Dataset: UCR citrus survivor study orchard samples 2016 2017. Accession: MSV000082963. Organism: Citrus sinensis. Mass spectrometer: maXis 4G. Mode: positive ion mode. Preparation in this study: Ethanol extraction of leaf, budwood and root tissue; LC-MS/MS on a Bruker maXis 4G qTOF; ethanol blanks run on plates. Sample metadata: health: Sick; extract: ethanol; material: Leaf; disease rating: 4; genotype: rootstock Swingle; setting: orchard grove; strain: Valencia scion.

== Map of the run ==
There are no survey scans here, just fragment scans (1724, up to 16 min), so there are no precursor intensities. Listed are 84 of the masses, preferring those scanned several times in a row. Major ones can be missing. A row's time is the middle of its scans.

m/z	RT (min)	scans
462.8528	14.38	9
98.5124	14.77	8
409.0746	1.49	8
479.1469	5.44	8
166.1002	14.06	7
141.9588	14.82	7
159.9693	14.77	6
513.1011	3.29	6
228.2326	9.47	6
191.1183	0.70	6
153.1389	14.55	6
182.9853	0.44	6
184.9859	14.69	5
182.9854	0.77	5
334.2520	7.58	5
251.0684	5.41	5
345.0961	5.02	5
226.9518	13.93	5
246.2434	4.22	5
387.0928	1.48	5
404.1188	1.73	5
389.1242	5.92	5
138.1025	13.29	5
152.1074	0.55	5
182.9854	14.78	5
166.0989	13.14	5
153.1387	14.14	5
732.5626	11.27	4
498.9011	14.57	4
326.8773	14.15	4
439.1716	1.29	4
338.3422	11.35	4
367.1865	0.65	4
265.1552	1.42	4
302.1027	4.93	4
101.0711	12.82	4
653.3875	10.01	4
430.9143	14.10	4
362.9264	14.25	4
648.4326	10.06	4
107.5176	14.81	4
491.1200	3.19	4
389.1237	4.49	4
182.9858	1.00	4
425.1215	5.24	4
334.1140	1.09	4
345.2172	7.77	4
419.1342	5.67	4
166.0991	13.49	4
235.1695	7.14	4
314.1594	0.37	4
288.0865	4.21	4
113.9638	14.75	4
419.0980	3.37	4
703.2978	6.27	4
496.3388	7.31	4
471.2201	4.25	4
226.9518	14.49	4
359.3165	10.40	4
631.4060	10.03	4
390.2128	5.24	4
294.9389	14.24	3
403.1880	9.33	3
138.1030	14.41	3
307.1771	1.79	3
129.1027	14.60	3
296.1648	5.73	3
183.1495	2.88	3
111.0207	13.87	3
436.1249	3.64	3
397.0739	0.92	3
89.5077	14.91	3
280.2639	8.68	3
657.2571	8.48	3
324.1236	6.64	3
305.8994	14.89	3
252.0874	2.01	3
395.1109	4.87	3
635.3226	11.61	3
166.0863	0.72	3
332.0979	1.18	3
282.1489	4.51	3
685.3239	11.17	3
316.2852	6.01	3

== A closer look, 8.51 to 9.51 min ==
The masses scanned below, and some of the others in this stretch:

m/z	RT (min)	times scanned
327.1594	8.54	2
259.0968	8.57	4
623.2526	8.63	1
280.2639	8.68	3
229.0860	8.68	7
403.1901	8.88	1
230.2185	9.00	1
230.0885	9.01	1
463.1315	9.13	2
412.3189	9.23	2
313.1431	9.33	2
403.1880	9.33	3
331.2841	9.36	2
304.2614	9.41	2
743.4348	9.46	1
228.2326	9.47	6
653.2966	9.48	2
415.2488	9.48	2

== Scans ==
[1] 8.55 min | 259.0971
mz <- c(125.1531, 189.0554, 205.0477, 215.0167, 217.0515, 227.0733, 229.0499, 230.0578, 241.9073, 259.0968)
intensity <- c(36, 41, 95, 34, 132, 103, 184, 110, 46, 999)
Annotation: C15H15O4+; most likely C15H14O4 as [M+H]+. No structure assigned.

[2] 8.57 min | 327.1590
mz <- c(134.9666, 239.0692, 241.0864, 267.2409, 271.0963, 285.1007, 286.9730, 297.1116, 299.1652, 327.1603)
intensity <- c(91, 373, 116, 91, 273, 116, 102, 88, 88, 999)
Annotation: Ion formula probably C20H23O4+.

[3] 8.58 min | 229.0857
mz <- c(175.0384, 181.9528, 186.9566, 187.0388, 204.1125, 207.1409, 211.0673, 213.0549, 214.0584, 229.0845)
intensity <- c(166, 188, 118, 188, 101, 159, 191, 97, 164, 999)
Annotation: Losses from the precursor: C3H6 to 187.0388.

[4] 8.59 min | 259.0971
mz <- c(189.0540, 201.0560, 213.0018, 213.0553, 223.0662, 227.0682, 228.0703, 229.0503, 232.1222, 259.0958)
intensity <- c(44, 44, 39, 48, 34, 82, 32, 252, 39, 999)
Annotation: Tentatively Xanthoxyletin, COc1c2c(cc3oc(=O)ccc13)OC(C)(C)C=C2 or a related isomer (C15H14O4, [M+H]+).

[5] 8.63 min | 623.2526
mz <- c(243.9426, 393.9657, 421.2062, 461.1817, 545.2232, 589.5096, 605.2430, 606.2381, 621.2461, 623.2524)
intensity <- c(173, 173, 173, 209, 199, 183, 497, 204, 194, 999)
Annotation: Ion formula probably C25H44NaO16+.

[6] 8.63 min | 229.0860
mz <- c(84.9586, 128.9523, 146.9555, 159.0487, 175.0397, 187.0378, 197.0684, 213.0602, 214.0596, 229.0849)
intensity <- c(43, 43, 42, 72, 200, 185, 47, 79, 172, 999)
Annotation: C14H13O3+; most likely C14H12O3 as [M+H]+. No structure assigned.

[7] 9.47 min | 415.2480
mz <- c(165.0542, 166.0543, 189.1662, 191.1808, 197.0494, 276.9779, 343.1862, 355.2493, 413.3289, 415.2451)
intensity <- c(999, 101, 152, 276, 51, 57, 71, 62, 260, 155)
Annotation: Ion formula probably C25H35O5+. Confidence 0.89.
Ranked candidates for C25H34O5 [M+H]+: Stachybotrysin A, CC(=O)OC1CCC2(C)C(CCC(C)C23Cc2c(O)cc(C)c(C=O)c2O3)C1(C)C (0.05) | CC(=O)Oc1ccc2c(c1)CC1(OC(C)=O)C(C)CCCC1(C)CC(C=C(C)C)O2 (0.05) | other (0.90)
Assigned peaks: 165.0542 C9H9O3+ | 191.1808 C14H23+ | 415.2451 precursor

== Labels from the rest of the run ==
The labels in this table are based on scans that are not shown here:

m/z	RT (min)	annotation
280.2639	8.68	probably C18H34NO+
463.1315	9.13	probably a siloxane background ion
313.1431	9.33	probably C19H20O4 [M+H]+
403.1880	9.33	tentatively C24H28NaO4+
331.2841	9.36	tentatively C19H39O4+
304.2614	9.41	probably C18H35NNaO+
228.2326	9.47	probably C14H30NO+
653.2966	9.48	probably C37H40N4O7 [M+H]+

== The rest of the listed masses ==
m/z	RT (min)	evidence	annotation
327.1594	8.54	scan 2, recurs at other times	tentatively C20H23O4+ (perhaps background, or a peak's tail)
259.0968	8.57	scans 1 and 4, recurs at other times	tentatively Xanthoxyletin or an isomer, C15H14O4 [M+H]+ (perhaps background, or a peak's tail)
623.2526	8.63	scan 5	tentatively C25H44NaO16+
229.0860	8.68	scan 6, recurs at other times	probably C14H12O3 [M+H]+ (perhaps background, or a peak's tail)
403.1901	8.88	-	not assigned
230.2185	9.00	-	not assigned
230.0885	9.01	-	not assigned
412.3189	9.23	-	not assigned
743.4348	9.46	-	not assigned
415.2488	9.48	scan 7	tentatively C25H35O5+